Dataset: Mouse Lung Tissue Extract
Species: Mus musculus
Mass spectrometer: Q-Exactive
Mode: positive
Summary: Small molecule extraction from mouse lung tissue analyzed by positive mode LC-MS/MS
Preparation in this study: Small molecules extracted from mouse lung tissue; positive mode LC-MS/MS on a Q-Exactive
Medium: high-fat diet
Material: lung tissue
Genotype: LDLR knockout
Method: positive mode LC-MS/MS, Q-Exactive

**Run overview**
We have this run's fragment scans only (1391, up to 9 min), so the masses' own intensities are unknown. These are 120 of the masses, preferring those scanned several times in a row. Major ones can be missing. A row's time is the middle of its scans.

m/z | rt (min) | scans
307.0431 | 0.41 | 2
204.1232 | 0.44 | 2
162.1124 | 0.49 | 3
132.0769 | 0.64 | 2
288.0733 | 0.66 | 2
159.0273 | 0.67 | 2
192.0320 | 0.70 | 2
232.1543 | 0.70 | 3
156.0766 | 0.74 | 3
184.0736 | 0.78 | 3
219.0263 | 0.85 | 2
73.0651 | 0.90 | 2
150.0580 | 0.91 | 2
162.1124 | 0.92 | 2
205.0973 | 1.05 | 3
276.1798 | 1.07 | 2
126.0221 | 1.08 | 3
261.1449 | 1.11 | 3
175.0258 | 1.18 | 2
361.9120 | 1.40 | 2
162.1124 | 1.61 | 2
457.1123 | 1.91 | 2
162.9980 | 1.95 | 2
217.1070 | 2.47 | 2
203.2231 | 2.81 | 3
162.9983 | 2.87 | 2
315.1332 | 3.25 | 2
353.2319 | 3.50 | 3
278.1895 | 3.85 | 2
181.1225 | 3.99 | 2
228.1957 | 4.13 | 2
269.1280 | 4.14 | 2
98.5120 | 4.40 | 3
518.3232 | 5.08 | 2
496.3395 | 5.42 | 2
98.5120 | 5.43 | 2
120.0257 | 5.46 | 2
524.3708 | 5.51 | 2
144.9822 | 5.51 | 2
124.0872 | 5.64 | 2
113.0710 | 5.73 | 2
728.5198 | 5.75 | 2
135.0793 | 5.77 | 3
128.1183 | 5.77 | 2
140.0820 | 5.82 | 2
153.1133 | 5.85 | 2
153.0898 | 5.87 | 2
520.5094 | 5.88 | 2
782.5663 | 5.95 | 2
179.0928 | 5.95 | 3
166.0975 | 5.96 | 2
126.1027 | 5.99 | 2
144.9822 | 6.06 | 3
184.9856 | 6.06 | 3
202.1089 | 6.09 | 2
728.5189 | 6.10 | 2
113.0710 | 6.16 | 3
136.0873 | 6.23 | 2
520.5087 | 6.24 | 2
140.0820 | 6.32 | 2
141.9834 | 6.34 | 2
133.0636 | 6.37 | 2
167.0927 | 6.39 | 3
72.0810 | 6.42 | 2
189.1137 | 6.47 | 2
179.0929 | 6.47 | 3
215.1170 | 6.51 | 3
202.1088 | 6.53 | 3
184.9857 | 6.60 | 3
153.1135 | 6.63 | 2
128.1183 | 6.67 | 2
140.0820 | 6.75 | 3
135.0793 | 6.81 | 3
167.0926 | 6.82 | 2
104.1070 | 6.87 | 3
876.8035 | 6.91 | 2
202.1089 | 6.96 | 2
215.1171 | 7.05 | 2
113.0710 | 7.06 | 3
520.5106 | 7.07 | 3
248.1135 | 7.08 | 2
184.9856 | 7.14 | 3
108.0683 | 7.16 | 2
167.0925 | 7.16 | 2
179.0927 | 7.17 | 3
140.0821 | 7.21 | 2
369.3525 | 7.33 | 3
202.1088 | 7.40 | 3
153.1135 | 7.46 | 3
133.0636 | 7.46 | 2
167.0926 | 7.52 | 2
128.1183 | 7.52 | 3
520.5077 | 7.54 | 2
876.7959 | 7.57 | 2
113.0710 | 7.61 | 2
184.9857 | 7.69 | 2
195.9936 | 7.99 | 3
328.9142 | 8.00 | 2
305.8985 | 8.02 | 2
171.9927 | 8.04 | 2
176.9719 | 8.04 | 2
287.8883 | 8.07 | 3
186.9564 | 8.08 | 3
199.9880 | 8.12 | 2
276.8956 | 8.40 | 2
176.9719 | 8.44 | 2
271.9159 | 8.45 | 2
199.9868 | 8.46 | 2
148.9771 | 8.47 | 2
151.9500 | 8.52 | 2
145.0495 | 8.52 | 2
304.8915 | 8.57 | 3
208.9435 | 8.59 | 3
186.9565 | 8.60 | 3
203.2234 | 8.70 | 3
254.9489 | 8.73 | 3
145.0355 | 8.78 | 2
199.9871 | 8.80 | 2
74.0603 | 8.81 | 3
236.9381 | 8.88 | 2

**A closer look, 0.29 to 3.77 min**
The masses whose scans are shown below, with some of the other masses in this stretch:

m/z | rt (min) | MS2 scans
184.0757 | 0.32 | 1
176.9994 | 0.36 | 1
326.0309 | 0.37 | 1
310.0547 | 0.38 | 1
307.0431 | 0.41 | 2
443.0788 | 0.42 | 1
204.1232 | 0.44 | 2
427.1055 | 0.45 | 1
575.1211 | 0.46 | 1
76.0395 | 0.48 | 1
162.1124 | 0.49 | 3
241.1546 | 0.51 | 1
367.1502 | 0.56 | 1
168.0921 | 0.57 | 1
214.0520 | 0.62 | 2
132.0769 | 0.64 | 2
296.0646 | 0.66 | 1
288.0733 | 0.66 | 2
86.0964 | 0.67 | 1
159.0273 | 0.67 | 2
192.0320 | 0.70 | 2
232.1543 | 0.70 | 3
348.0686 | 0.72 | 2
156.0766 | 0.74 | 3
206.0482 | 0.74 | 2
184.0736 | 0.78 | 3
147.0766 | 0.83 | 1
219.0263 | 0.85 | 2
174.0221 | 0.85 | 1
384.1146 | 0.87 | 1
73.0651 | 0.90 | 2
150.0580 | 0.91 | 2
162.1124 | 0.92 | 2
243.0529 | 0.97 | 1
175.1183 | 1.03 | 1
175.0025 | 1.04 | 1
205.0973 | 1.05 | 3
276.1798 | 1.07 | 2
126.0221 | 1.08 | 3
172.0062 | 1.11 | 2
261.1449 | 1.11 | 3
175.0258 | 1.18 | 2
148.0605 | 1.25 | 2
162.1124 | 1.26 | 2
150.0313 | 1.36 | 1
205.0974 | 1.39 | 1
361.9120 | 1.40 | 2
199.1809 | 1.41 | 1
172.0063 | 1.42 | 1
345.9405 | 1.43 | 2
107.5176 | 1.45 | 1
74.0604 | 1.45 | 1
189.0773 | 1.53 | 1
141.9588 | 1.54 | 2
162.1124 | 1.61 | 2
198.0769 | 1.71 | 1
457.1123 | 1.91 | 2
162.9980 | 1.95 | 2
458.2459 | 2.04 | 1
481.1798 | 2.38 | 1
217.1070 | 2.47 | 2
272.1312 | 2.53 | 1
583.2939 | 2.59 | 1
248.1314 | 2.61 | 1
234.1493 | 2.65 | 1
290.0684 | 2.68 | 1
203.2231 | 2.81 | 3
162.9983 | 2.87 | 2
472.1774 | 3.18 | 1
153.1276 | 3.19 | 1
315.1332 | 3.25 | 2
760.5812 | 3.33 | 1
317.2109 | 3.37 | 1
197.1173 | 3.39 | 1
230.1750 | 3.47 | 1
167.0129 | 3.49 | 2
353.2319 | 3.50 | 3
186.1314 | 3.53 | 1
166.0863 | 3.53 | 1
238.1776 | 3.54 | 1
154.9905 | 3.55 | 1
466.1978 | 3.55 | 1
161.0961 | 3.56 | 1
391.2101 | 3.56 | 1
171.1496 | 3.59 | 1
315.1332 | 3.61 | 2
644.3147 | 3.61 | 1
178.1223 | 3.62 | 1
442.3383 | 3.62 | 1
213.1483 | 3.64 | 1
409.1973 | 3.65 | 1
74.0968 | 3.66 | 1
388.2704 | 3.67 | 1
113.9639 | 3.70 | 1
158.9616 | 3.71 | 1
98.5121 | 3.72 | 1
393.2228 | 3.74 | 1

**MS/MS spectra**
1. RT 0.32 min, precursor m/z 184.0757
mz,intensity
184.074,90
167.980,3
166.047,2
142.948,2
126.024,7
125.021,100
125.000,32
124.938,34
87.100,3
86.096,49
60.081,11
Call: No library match. No formula scored well. Fragments with one fitting formula: 60.081 C3H10N+.

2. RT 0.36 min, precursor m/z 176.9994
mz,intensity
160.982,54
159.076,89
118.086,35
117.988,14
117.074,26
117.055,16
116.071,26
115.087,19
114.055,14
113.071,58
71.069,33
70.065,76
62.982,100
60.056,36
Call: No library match. No formula scored well.

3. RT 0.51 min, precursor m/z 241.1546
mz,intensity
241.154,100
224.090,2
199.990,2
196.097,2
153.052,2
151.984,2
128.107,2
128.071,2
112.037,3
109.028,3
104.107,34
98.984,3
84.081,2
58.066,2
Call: Ion formula probably C12H21N2O3+. This spectrum alone may not be enough to confirm it.
Peak assignments:
  58.066: C3H8N+
  84.081: C5H10N+
  104.107: C5H14NO+
  109.028: C6H5O2+
  128.071: C6H10NO2+
  128.107: C7H14NO+
  196.097: C10H14NO3+ (loss of C2H7N)
  241.154: precursor

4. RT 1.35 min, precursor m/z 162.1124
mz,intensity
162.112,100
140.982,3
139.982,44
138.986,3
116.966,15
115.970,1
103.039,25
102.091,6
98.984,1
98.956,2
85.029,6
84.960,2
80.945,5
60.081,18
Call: Composition C7H16NO3+; not identified further.

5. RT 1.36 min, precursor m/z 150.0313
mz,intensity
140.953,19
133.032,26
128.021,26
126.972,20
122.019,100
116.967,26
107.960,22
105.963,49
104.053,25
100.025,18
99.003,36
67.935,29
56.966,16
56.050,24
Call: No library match. No formula scored well. Fragments with one fitting formula: 56.050 C3H6N+.

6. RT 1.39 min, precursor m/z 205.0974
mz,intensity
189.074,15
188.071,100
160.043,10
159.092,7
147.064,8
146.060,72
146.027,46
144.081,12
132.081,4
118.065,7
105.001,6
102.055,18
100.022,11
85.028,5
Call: [M+H]+ of C11H12N2O2, probably Tryptophan, NC(Cc1c[nH]c2ccccc12)C(=O)O. Likely class: Indoles and derivatives.
Ranked candidates for C11H12N2O2 [M+H]+:
  Tryptophan, NC(Cc1c[nH]c2ccccc12)C(=O)O, p=81%
  other, p=19%
Peak assignments:
  85.028: C4H5O2+
  102.055: C4H8NO2+
  118.065: C8H8N+ from *c1c[nH]c2ccccc12
  132.081: C9H10N+ from *Cc1c[nH]c2ccccc12
  144.081: C10H10N+ (loss of CH3NO2)
  146.060: C9H8NO+ (loss of C2H5NO)
  159.092: C10H11N2+ tryptophan immonium
  188.071: C11H10NO2+ (loss of NH3)

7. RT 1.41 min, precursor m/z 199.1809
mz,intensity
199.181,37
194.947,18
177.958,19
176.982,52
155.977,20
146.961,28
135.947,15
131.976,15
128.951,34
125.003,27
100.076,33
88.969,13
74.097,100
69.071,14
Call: Ion C11H23N2O+, likely [M+H]+ of C11H22N2O; structure open. Much of the strong signal is not assigned to this ion.

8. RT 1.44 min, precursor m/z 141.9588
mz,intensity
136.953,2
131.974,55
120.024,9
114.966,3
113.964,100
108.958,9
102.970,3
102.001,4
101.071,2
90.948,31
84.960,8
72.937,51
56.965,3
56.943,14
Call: Likely inorganic or metal-containing ion.

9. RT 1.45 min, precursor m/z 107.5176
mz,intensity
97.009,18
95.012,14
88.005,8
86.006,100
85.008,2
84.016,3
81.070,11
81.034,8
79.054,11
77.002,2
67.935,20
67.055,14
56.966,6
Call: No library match. No formula scored well.

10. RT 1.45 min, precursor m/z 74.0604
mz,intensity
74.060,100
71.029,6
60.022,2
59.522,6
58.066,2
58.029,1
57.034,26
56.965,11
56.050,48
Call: Ion C3H8NO+, likely [M+H]+ of C3H7NO; structure open.
Ranked candidates for C3H7NO [M+H]+:
  Aminoacetone, CC(=O)CN, p=26%
  Propanamide, CCC(N)=O, p=4%
  3-Aminopropanal, NCCC=O, p=3%
  other, p=67%
Peak assignments:
  56.050: C3H6N+ (loss of H2O)
  57.034: C3H5O+ (loss of NH3)
  74.060: precursor

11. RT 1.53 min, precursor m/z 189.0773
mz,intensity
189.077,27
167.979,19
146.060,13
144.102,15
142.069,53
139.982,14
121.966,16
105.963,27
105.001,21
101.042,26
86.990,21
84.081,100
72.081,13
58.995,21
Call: Composition C8H14NO2S+; not identified further. Likely class: Carboxylic acids and derivatives. The selected precursor is its M+1 isotope peak.

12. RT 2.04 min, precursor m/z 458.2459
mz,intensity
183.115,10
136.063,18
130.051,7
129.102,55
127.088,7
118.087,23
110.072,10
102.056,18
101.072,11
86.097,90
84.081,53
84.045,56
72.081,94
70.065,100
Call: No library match. No formula scored well. Fragments with one fitting formula: 102.056 C4H8NO2+, 101.072 C4H9N2O+, 86.097 C5H12N+, 84.081 C5H10N+, 84.045 C4H6NO+, 72.081 C4H10N+, 70.065 C4H8N+. Commonly read as 86.097 (leucine or isoleucine immonium), 84.081 (lysine or pipecolate immonium), 84.045 (glutamate or glutamine fragment), though other structures fit.

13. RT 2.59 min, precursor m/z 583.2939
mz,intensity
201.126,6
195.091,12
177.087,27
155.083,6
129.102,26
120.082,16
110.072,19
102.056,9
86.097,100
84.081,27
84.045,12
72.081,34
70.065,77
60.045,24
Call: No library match. No formula scored well. Fragments with one fitting formula: 102.056 C4H8NO2+, 86.097 C5H12N+, 84.081 C5H10N+, 84.045 C4H6NO+, 72.081 C4H10N+, 70.065 C4H8N+, 60.045 C2H6NO+. Commonly read as 86.097 (leucine or isoleucine immonium), 84.081 (lysine or pipecolate immonium), 70.065 (proline immonium), though other structures fit.

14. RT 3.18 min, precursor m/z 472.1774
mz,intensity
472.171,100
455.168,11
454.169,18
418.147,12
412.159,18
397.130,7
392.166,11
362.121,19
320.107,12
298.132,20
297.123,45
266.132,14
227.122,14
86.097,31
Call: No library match. No formula scored well. Mass differences fit H2O to 454.169, 3 H2O to 418.147, C2H4O2 to 412.159. Fragments with one fitting formula: 86.097 C5H12N+. Commonly read as 86.097 (leucine or isoleucine immonium), though other structures fit.

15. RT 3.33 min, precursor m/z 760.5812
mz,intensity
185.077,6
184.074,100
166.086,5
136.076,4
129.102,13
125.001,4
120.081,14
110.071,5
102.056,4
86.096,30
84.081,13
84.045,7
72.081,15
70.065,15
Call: phosphatidylcholine; PC 34:1; C42H82NO8P; [M+H]+.
Peak assignments:
  70.065: C4H8N+
  72.081: C4H10N+
  84.045: C4H6NO+
  84.081: C5H10N+
  86.096: C5H12N+
  102.056: C4H8NO2+
  120.081: C8H10N+
  136.076: C8H10NO+
  166.086: C9H12NO2+
  184.074: C5H15NO4P+

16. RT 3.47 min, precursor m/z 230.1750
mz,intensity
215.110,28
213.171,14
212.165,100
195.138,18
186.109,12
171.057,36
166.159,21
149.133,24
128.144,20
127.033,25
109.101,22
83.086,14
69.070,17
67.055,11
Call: Composition C12H24NO3+; not identified further.
Peak assignments:
  67.055: C5H7+
  69.070: C5H9+
  83.086: C6H11+
  109.101: C8H13+
  128.144: C8H18N+
  149.133: C11H17+
  166.159: C11H20N+ (loss of CH2O2 + H2O)
  195.138: C12H19O2+ (loss of H2O + NH3)
  212.165: C12H22NO2+ (loss of H2O)

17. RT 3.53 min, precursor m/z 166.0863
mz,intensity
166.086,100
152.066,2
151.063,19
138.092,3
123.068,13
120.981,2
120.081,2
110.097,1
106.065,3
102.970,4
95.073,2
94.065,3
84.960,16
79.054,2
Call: Ion C9H12NO2+, likely [M+H]+ of C9H11NO2; structure open.
Peak assignments:
  79.054: C6H7+ (loss of C3H5NO2)
  94.065: C6H8N+ (loss of C3H4O2)
  106.065: C7H8N+ (loss of C2H4O2)
  110.097: C7H12N+ (loss of C2O2)
  120.081: C8H10N+ (loss of CH2O2)
  123.068: C7H9NO+•
  138.092: C8H12NO+ (loss of CO)
  151.063: C8H9NO2+•
  166.086: precursor

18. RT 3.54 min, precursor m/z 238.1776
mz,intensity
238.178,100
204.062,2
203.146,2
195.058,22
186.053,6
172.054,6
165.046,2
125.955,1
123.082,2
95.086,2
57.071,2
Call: Composition C12H25NNaO2+; not identified further. This ion alone may not settle the call.

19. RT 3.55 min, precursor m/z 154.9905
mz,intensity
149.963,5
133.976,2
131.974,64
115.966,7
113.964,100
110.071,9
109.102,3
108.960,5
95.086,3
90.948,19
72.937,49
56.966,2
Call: Likely inorganic or metal-containing ion.

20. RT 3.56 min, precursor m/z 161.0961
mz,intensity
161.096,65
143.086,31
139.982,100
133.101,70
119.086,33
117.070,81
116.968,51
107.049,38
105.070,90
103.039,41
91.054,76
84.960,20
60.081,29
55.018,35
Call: Composition C11H13O+; not identified further.
Peak assignments:
  55.018: C3H3O+
  91.054: C7H7+ (loss of C4H6O)
  105.070: C8H9+ (loss of C3H4O)
  107.049: C7H7O+ (loss of C4H6)
  117.070: C9H9+ (loss of C2H4O)
  119.086: C9H11+ (loss of C2H2O)
  133.101: C10H13+ (loss of CO)
  143.086: C11H11+ (loss of H2O)
  161.096: precursor

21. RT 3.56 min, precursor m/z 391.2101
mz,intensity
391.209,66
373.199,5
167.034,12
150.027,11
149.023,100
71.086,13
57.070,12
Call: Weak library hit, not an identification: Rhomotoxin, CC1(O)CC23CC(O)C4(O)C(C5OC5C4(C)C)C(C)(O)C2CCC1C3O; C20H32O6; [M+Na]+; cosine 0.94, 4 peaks. No formula scored well. Fragments with one fitting formula: 71.086 C5H11+, 57.070 C4H9+.

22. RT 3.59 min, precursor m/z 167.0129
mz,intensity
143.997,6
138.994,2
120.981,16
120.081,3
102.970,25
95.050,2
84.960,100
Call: Likely inorganic or metal-containing ion.

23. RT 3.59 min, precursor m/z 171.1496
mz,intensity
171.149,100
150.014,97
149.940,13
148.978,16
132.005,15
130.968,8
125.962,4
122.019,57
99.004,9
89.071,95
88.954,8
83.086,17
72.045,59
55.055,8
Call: Composition C9H19N2O+; not identified further. A better scan would help confirm this.

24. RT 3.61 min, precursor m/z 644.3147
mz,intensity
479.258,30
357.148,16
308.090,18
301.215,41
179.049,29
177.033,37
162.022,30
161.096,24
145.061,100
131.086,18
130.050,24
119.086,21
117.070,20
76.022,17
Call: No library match. No formula scored well. Fragments with one fitting formula: 131.086 C10H11+, 130.050 C5H8NO3+, 119.086 C9H11+, 117.070 C9H9+.

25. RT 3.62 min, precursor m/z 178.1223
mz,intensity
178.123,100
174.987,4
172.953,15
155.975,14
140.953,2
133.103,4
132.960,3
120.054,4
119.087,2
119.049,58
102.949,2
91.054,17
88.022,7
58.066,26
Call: Ion C11H16NO+, likely [M+H]+ of C11H15NO; structure open. A better scan would help confirm this.
Peak assignments:
  58.066: C3H8N+
  91.054: C7H7+ (loss of C4H9NO)
  119.049: C8H7O+ (loss of C3H9N)
  178.123: precursor

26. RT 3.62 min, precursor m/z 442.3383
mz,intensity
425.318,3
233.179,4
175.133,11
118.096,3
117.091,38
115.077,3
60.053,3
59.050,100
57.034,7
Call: [M+NH4]+ of C21H44O8, probably PPG (7), CC(O)COC(C)COC(C)COC(C)COC(C)COC(C)COC(C)CO. Likely class: Organooxygen compounds.
Ranked candidates for C21H44O8 [M+NH4]+:
  PPG (7), CC(O)COC(C)COC(C)COC(C)COC(C)COC(C)COC(C)CO, p=86%
  CC(O)COCC(C)OCC(C)OCC(C)OCC(C)OCC(C)OCC(C)O, p=3%
  other, p=11%
Peak assignments:
  57.034: C3H5O+
  59.050: C3H7O+
  117.091: C6H13O2+
  175.133: C9H19O3+

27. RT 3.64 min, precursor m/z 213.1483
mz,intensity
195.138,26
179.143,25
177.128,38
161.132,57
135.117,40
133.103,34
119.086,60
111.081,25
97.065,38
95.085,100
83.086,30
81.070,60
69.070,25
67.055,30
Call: Composition C12H21O3+; not identified further. A better scan would help confirm this.
Peak assignments:
  67.055: C5H7+
  69.070: C5H9+
  81.070: C6H9+
  83.086: C6H11+
  95.085: C7H11+
  97.065: C6H9O+
  111.081: C7H11O+
  119.086: C9H11+
  135.117: C10H15+ (loss of C2H6O3)
  177.128: C12H17O+ (loss of 2 H2O)
  195.138: C12H19O2+ (loss of H2O)

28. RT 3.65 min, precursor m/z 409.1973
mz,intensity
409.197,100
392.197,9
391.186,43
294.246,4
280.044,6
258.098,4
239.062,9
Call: Ion formula probably C23H30NaO5+.
Ranked candidates for C23H30O5 [M+Na]+:
  17-phenyl trinor Prostaglandin E2, O=C(O)CCCC=CCC1C(=O)CC(O)C1C=CC(O)CCc1ccccc1, p=21%
  CC(=CCCC1(C)C=Cc2c(cc(C)c(C(=O)O)c2O)O1)CC=CC(C)(C)O, p=9%
  C=C(CCC=C(C)C)C(O)CCC1(C)C=Cc2c(cc(C)c(C(=O)O)c2O)O1, p=6%
  CC(C)=CC(=O)CC(C)=CCCC(C)=CCc1c(O)cc(C)c(C(=O)O)c1O, p=3%
  other, p=61%
Peak assignments:
  391.186: C23H28NaO4+ (loss of H2O)
  392.197: C23H29NaO4+•
  409.197: precursor

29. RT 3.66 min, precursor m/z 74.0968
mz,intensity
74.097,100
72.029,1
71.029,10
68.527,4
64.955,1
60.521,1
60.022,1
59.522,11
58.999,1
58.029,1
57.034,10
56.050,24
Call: Ion formula probably C4H12N+.

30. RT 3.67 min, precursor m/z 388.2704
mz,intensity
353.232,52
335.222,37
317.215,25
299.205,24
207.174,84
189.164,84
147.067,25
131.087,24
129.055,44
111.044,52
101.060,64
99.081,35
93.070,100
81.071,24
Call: Tentatively 6,15-diketo-13,14-dihydroprostaglandinf1alpha, CCCCCC(=O)CCC1C(O)CC(O)C1CC(=O)CCCCC(=O)O (C20H34O6, [M+NH4]+). Likely class: Fatty Acyls.
Ranked candidates for C20H34O6 [M+NH4]+:
  6,15-diketo-13,14-dihydroprostaglandinf1alpha, CCCCCC(=O)CCC1C(O)CC(O)C1CC(=O)CCCCC(=O)O, p=63%
  other, p=37%
Peak assignments:
  81.071: C6H9+
  93.070: C7H9+
  99.081: C6H11O+
  101.060: C5H9O2+
  111.044: C6H7O2+
  129.055: C6H9O3+
  189.164: C14H21+
  207.174: C14H23O+
  335.222: C20H31O4+ (loss of 2 H2O + NH3)
  353.232: C20H33O5+ (loss of H2O + NH3)

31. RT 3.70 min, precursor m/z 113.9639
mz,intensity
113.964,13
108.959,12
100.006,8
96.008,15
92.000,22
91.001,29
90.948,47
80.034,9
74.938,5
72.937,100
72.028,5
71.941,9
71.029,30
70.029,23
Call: Reads as iron adduct ion (FeC2H4NO+).

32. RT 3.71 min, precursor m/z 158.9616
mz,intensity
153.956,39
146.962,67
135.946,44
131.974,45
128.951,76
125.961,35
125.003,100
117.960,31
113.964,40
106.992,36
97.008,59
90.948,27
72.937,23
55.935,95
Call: Likely salt cluster ion.

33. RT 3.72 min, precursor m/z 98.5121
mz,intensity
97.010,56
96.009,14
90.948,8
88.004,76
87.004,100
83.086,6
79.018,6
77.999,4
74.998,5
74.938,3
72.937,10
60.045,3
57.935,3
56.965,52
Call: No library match. No formula scored well.

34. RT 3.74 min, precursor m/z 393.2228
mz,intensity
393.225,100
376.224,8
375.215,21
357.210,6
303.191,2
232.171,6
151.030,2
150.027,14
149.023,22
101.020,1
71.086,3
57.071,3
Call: Appears at about the same time as scan 30, and together they fit one molecule, C20H34O6, as [M+NH4]+ there and [M+Na]+ here. That would make the ion C20H34NaO6+.
Peak assignments:
  57.071: C4H9+
  71.086: C5H11+
  101.020: C2H6NaO3+
  149.023: C8H5O3+
  303.191: C17H28NaO3+ (loss of C3H6O3)
  375.215: C20H32NaO5+ (loss of H2O)
  376.224: C20H33NaO5+•
  393.225: precursor

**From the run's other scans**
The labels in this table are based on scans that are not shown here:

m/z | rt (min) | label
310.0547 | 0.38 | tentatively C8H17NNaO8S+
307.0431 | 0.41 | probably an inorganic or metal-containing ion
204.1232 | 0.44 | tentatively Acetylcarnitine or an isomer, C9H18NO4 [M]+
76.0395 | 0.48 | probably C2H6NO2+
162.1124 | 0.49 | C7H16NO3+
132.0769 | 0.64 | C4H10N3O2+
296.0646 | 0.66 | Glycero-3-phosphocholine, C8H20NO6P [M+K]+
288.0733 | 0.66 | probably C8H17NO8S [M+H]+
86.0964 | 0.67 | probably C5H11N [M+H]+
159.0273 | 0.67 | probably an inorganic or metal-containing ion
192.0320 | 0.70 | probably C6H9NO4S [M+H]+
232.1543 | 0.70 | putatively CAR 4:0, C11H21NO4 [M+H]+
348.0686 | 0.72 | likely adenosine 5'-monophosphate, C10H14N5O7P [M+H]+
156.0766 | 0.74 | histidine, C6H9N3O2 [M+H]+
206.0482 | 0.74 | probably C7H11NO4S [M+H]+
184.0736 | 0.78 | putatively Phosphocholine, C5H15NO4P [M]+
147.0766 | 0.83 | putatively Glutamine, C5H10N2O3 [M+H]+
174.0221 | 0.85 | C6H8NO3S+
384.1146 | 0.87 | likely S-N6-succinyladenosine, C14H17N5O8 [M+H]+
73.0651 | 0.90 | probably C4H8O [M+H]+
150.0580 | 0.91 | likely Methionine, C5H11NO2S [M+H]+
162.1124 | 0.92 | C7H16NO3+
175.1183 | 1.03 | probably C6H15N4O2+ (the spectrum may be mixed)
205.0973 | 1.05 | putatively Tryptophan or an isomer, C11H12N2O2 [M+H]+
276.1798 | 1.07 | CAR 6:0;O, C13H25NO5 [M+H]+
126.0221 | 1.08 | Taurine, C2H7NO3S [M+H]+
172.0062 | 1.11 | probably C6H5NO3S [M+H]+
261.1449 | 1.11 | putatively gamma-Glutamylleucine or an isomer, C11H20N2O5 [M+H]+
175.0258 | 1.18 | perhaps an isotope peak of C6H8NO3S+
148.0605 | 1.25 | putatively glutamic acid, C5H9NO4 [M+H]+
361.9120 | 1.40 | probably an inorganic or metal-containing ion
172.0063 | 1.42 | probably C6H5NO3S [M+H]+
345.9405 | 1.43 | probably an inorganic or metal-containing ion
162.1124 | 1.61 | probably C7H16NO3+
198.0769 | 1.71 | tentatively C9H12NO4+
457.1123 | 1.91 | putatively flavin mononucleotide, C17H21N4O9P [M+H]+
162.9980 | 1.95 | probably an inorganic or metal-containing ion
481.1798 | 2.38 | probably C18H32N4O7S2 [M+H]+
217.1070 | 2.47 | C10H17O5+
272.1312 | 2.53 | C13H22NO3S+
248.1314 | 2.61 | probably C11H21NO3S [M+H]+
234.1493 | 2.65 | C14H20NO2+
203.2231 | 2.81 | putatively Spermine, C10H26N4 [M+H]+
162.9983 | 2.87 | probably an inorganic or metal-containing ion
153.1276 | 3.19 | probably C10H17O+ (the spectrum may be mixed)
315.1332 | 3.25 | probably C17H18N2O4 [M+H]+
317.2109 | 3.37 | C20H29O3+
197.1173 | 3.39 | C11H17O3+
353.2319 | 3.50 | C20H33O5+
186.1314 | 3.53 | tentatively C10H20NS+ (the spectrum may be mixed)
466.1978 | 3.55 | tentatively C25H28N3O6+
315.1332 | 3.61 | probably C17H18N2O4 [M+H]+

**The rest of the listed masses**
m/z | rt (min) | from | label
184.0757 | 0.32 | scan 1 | unknown
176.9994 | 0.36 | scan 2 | unknown
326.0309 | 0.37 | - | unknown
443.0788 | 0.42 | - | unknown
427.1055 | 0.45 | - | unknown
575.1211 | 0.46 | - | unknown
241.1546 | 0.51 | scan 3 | tentatively C12H21N2O3+
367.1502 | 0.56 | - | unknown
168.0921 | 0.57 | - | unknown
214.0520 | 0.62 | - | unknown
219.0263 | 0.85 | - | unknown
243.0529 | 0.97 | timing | probably [M+K]+ of the molecule that gives 205.0973 (putatively Tryptophan or an isomer)
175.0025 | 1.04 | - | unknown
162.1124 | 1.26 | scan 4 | probably C7H16NO3+
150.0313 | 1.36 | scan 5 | unknown
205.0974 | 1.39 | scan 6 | likely Tryptophan, C11H12N2O2 [M+H]+
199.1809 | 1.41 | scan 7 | probably C11H22N2O [M+H]+ (the spectrum may be mixed)
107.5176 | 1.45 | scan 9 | unknown
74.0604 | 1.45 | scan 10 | probably C3H7NO [M+H]+
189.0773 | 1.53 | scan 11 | perhaps an isotope peak of C8H14NO2S+
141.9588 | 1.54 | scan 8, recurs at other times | probably an inorganic or metal-containing ion (perhaps background, or a peak's tail)
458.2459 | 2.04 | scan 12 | unknown
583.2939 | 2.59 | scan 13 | unknown
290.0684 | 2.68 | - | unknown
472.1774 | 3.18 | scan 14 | unknown
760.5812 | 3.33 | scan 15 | PC 34:1, C42H82NO8P [M+H]+
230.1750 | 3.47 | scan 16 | C12H24NO3+
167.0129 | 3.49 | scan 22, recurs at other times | probably an inorganic or metal-containing ion (perhaps background, or a peak's tail)
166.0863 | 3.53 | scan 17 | probably C9H11NO2 [M+H]+
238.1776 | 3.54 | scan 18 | probably C12H25NNaO2+
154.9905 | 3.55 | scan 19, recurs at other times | probably an inorganic or metal-containing ion (perhaps background, or a peak's tail)
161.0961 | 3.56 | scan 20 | C11H13O+
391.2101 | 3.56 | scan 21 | unknown
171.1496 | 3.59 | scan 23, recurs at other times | probably C9H19N2O+ (perhaps background, or a peak's tail)
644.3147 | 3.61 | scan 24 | unknown
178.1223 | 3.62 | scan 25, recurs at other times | probably C11H15NO [M+H]+ (perhaps background, or a peak's tail)
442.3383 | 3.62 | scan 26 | likely PPG (7), C21H44O8 [M+NH4]+, usually a lab contaminant
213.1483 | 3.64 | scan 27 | probably C12H21O3+
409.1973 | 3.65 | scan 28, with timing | tentatively C23H30NaO5+, though it may just be [M+K]+ of the molecule that gives 388.2704 (C20H34O6)
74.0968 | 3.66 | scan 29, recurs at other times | tentatively C4H12N+ (perhaps background, or a peak's tail)
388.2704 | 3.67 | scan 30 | tentatively 6,15-diketo-13,14-dihydroprostaglandinf1alpha, C20H34O6 [M+NH4]+
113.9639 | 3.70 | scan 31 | probably an iron adduct ion
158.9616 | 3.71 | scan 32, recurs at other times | probably a salt cluster ion (perhaps background, or a peak's tail)
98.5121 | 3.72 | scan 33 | unknown
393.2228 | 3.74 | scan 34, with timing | probably [M+Na]+ of the molecule that gives 388.2704 (C20H34O6)

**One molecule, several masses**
- At 1.05 min, 2 masses probably come from one molecule, putatively Tryptophan or an isomer (C11H12N2O2): 205.0973 [M+H]+ and 243.0529 [M+K]+.
- At 3.67 min, 2 masses probably come from one molecule, tentatively 6,15-diketo-13,14-dihydroprostaglandinf1alpha (C20H34O6): 388.2704 [M+NH4]+ and 393.2228 [M+Na]+.